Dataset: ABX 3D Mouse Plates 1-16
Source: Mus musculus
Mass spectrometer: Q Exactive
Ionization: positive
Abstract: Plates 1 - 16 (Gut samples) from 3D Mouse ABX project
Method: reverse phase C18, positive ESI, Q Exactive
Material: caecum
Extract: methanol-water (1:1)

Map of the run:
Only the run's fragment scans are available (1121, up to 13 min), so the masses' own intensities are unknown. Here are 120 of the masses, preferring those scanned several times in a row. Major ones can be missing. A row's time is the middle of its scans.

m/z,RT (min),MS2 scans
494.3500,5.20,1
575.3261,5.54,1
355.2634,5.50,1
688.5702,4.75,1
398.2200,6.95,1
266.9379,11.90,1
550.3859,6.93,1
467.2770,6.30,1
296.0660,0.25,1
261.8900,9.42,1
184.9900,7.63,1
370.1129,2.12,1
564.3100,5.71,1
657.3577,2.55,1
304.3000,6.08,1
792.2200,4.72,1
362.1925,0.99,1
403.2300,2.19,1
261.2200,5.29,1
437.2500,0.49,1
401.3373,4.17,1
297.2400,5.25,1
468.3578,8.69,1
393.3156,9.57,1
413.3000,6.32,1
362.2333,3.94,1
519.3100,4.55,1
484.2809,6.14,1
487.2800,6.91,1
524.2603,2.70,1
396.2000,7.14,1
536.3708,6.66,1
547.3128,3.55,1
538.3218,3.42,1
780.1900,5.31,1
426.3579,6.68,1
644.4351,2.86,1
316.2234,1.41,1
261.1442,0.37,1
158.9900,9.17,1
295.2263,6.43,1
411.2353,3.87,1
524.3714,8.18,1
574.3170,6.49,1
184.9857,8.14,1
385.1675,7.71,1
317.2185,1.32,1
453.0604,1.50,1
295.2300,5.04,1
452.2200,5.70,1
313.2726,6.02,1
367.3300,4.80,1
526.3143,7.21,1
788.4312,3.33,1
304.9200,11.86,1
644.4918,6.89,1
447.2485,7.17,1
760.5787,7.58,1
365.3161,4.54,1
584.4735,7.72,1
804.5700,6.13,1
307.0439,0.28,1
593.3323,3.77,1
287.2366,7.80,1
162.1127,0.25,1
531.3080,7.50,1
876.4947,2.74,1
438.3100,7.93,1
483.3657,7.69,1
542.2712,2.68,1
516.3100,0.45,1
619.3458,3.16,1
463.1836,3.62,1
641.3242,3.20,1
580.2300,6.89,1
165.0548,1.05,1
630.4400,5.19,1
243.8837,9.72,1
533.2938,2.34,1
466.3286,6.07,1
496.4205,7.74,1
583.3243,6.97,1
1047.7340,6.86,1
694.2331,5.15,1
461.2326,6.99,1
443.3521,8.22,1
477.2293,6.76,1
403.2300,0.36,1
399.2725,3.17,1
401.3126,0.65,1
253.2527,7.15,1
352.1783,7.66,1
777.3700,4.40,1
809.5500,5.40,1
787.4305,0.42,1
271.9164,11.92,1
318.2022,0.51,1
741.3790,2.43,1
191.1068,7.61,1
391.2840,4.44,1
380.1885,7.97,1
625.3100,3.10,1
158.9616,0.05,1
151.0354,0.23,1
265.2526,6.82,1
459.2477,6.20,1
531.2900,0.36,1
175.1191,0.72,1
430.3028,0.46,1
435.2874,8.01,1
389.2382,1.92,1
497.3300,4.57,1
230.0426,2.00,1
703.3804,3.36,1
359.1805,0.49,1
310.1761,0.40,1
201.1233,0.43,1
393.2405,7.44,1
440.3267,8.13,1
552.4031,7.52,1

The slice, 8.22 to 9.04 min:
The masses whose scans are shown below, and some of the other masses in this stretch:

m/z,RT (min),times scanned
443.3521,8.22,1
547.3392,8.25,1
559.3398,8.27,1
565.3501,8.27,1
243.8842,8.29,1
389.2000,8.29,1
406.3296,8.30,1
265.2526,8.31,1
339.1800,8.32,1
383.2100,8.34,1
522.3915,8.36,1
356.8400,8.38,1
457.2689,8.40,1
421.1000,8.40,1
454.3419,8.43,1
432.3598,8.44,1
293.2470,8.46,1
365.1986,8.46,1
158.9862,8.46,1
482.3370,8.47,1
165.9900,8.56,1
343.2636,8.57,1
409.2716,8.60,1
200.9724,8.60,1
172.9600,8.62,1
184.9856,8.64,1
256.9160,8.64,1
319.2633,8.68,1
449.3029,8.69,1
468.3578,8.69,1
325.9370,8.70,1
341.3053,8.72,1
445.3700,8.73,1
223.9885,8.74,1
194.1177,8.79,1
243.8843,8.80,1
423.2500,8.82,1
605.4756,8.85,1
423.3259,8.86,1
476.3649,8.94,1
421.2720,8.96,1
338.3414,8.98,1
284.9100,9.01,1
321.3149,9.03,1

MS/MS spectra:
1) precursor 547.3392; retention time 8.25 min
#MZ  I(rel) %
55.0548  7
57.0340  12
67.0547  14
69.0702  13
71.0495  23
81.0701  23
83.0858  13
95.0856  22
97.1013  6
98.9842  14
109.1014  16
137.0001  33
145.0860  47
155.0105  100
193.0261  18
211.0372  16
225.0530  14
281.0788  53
Tentative composition C28H52O8P+. (p = 0.87). Class: Glycerophospholipids.
Peak formulas, by exact mass:
  55.0548 = C4H7+
  57.0340 = C3H5O+
  67.0547 = C5H7+
  69.0702 = C5H9+
  71.0495 = C4H7O+
  81.0701 = C6H9+
  83.0858 = C6H11+
  95.0856 = C7H11+
  97.1013 = C7H13+
  98.9842 = H4O4P+
  109.1014 = C8H13+
  137.0001 = C3H6O4P+
  145.0860 = C7H13O3+
  155.0105 = C3H8O5P+
  193.0261 = C6H10O5P+
  211.0372 = C6H12O6P+
  225.0530 = C7H14O6P+
  281.0788 = C10H18O7P+

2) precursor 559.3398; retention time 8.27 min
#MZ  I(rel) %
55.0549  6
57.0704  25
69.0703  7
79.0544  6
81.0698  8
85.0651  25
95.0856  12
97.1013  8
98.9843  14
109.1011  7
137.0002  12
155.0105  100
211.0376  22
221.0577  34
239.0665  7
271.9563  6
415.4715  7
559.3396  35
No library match. Tentative formulas, best first: C29H52O8P+, score 0.64; C34H48NaO5+, score 0.08. Top candidate: [M+H]+ of C29H51O8P. Under C29H52O8P+: peaks explained: 221.0577 C8H14O5P+, 211.0376 C6H12O6P+, 155.0105 C3H8O5P+, 137.0002 C3H6O4P+, 109.1011 C8H13+, 98.9843 H4O4P+, 97.1013 C7H13+, 95.0856 C7H11+, 85.0651 C5H9O+, 81.0698 C6H9+, 79.0544 C6H7+, 69.0703 C5H9+, 57.0704 C4H9+, 55.0549 C4H7+.

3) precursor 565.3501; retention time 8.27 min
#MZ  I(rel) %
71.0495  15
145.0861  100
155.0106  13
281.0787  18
Tentative composition C28H54O9P+.
Peak formulas, by exact mass:
  71.0495 = C4H7O+
  145.0861 = C7H13O3+
  155.0106 = C3H8O5P+
  281.0787 = C10H18O7P+

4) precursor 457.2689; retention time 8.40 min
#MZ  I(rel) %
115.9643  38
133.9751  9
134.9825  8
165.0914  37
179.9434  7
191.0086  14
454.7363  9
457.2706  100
Tentative composition C22H43NaO6P+. This scan alone may not settle the call. (p = 0.72).
Peak formulas, by exact mass:
  134.9825 = CH5NaO4P+
  165.0914 = C10H13O2+
  191.0086 = C4H9NaO5P+
  457.2706 = C22H43NaO6P+ (precursor)
Chance of each structure for C22H43O6P [M+Na]+:
  (4-octadecanoyloxy-3-oxobutyl)phosphonic acid, CCCCCCCCCCCCCCCCCC(=O)OCC(=O)CCP(=O)(O)O: 0.12
  none of these: 0.88

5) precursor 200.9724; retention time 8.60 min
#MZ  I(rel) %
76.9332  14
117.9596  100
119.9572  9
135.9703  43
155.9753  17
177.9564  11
Reads as inorganic or metal-containing ion. (p = 0.80)

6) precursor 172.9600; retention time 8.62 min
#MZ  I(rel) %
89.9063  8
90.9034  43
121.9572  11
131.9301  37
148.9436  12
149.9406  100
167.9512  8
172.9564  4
Reads as inorganic or metal-containing ion. (p = 0.80)

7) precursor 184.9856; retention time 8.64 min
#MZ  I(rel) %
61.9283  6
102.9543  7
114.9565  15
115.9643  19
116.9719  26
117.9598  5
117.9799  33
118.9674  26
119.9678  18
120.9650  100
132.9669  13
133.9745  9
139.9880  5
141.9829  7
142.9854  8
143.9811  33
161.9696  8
Reads as inorganic or metal-containing ion. (p = 0.80)

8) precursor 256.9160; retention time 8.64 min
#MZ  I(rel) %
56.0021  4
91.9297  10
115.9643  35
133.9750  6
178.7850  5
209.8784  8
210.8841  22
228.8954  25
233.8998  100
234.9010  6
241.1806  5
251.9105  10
Reads as inorganic or metal-containing ion. (p = 0.80)

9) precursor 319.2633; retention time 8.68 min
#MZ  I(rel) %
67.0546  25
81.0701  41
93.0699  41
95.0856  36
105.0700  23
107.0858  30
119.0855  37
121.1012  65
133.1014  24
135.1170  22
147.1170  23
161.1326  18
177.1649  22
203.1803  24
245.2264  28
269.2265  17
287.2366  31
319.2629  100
A weak lead: FA 20:3;O methyl ester, C21H36O3, [M+H-H2O]+. (p = 0.74).
Peak formulas, by exact mass:
  67.0546 = C5H7+
  81.0701 = C6H9+
  93.0699 = C7H9+
  95.0856 = C7H11+
  105.0700 = C8H9+
  107.0858 = C8H11+
  119.0855 = C9H11+
  121.1012 = C9H13+
  133.1014 = C10H13+
  135.1170 = C10H15+
  147.1170 = C11H15+
  161.1326 = C12H17+
  177.1649 = C13H21+
  203.1803 = C15H23+
  245.2264 = C18H29+ loss of C3H6O2
  269.2265 = C20H29+
  287.2366 = C20H31O+ loss of CH4O
  319.2629 = C21H35O2+ (precursor)

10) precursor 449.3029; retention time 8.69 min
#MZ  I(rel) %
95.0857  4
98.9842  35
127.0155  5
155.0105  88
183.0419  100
Tentative composition C23H46O6P+. This scan alone may not settle the call. (p = 0.73).
Peak formulas, by exact mass:
  95.0857 = C7H11+
  98.9842 = H4O4P+
  127.0155 = C2H8O4P+
  155.0105 = C3H8O5P+
  183.0419 = C5H12O5P+

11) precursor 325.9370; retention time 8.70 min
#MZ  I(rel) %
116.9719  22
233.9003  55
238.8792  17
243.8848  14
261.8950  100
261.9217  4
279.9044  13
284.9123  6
Reads as inorganic or metal-containing ion. (p = 0.80)

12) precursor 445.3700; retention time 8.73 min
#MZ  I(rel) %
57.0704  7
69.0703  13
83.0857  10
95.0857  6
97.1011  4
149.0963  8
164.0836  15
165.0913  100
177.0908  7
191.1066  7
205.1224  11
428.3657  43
Likely formula C29H48O3 ([M+H]+, ion C29H49O3+). (p = 0.88). Class: Prenol lipids.
Peak formulas, by exact mass:
  57.0704 = C4H9+
  69.0703 = C5H9+
  83.0857 = C6H11+
  95.0857 = C7H11+
  97.1011 = C7H13+
  149.0963 = C10H13O+
  164.0836 = C10H12O2+•
  165.0913 = C10H13O2+
  177.0908 = C11H13O2+
  191.1066 = C12H15O2+
  205.1224 = C13H17O2+
  428.3657 = C29H48O2+•
Chance of each structure for C29H48O3 [M+H]+:
  Cc1c(C)c2c(c(C)c1O)CC(=O)C(C)(CCCC(C)CCCC(C)CCCC(C)C)O2: 0.17
  Cc1c(C)c2c(c(C)c1O)CCC(C)(CCCC(C)CCCC(C)CCCC1(C)CO1)O2 (in silico): 0.06
  none of these: 0.77

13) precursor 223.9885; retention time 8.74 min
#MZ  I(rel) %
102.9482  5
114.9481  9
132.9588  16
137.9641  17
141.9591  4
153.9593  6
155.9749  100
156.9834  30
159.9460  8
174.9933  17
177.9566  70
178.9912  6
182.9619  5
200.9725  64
Reads as inorganic or metal-containing ion. (p = 0.80)

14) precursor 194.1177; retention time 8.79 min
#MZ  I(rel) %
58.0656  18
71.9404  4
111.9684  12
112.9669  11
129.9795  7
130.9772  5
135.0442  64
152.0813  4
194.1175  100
Likely formula C11H16NO2 ([M]+, ion C11H16NO2+). (p = 0.72).
Peak formulas, by exact mass:
  58.0656 = C3H8N+
  135.0442 = C8H7O2+ loss of C3H9N
  194.1175 = C11H16NO2+ (precursor)
Chance of each structure for C11H16NO2 [M]+:
  (4-carboxyphenyl)methyl-trimethylazanium, C[N+](C)(C)Cc1ccc(C(=O)O)cc1: 0.50
  none of these: 0.50

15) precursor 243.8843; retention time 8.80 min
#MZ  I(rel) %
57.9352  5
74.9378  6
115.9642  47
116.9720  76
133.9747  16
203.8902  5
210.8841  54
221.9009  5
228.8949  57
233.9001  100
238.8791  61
Reads as inorganic or metal-containing ion. (p = 0.80)

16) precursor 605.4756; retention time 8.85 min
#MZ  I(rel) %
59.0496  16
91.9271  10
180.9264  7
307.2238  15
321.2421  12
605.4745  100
Tentative composition C35H66NaO6+.
Peak formulas, by exact mass:
  59.0496 = C3H7O+
  307.2238 = C17H32NaO3+
  321.2421 = C20H33O3+
  605.4745 = C35H66NaO6+ (precursor)

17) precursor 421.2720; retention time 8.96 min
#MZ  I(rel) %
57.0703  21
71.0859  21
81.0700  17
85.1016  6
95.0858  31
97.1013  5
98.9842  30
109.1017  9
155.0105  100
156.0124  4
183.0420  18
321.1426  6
Tentative composition C21H42O6P+. (p = 0.74).
Peak formulas, by exact mass:
  57.0703 = C4H9+
  71.0859 = C5H11+
  81.0700 = C6H9+
  85.1016 = C6H13+
  95.0858 = C7H11+
  97.1013 = C7H13+
  98.9842 = H4O4P+
  109.1017 = C8H13+
  155.0105 = C3H8O5P+
  183.0420 = C5H12O5P+
Chance of each structure for C21H41O6P [M+H]+:
  CPA(18:0/0:0), CCCCCCCCCCCCCCCCCC(=O)OCC1COP(=O)(O)O1: 0.41
  none of these: 0.59

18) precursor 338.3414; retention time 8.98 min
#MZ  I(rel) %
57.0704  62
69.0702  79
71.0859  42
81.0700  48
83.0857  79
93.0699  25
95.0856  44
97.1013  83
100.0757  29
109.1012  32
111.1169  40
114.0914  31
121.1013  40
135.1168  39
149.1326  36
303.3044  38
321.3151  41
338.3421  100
Likely formula C22H43NO ([M+H]+, ion C22H44NO+). (p = 0.94). Class: Fatty Acyls.
Peak formulas, by exact mass:
  57.0704 = C4H9+
  69.0702 = C5H9+
  71.0859 = C5H11+
  81.0700 = C6H9+
  83.0857 = C6H11+
  93.0699 = C7H9+
  95.0856 = C7H11+
  97.1013 = C7H13+
  100.0757 = C5H10NO+
  109.1012 = C8H13+
  111.1169 = C8H15+
  114.0914 = C6H12NO+
  121.1013 = C9H13+
  135.1168 = C10H15+
  149.1326 = C11H17+
  303.3044 = C22H39+ loss of H2O + NH3
  321.3151 = C22H41O+ loss of NH3
  338.3421 = C22H44NO+ (precursor)

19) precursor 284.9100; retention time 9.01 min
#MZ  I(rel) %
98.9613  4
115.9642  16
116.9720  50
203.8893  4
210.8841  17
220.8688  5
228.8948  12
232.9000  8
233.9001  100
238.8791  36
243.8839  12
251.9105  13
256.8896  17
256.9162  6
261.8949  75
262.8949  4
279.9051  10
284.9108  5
Reads as inorganic or metal-containing ion. (p = 0.80)

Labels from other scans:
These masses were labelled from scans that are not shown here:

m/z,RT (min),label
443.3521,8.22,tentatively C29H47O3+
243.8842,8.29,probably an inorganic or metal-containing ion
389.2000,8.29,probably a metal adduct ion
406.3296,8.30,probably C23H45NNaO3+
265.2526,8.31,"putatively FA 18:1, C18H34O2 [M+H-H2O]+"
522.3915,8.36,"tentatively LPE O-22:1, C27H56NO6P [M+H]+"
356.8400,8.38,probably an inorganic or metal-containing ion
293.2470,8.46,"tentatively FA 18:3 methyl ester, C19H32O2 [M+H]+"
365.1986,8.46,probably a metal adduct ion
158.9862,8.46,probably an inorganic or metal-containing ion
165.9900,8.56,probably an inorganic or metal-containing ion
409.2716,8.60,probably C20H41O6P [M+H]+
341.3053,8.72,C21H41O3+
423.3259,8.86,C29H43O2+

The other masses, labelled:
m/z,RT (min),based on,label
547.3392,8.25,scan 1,tentatively C28H52O8P+
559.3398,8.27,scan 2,not assigned
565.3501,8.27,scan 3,tentatively C28H54O9P+
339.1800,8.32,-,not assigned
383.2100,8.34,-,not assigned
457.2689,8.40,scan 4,tentatively C22H43NaO6P+
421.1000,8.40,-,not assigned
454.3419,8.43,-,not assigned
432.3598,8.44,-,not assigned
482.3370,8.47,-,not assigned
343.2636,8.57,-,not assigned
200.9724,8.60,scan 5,probably an inorganic or metal-containing ion
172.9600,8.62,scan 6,probably an inorganic or metal-containing ion
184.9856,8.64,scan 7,probably an inorganic or metal-containing ion
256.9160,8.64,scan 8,probably an inorganic or metal-containing ion
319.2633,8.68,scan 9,"tentatively FA 20:3;O methyl ester, C21H36O3 [M+H-H2O]+"
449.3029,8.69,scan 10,tentatively C23H46O6P+
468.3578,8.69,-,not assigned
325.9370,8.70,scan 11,probably an inorganic or metal-containing ion
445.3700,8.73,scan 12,probably C29H48O3 [M+H]+
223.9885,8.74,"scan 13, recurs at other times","probably an inorganic or metal-containing ion (perhaps background, or a peak's tail)"
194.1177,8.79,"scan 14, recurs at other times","probably C11H16NO2 [M]+ (perhaps background, or a peak's tail)"
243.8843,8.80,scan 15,probably an inorganic or metal-containing ion
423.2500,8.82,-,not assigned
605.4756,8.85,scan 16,tentatively C35H66NaO6+
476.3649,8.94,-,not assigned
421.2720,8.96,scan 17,tentatively C21H42O6P+
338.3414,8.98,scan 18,probably C22H43NO [M+H]+
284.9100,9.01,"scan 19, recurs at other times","probably an inorganic or metal-containing ion (perhaps background, or a peak's tail)"
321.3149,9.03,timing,probably [M+H-NH3]+ of the molecule that gives 338.3414 (C22H43NO)

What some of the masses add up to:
- At 8.98 min, 2 masses probably come from one molecule, C22H43NO: 338.3414 [M+H]+ and 321.3149 [M+H-NH3]+.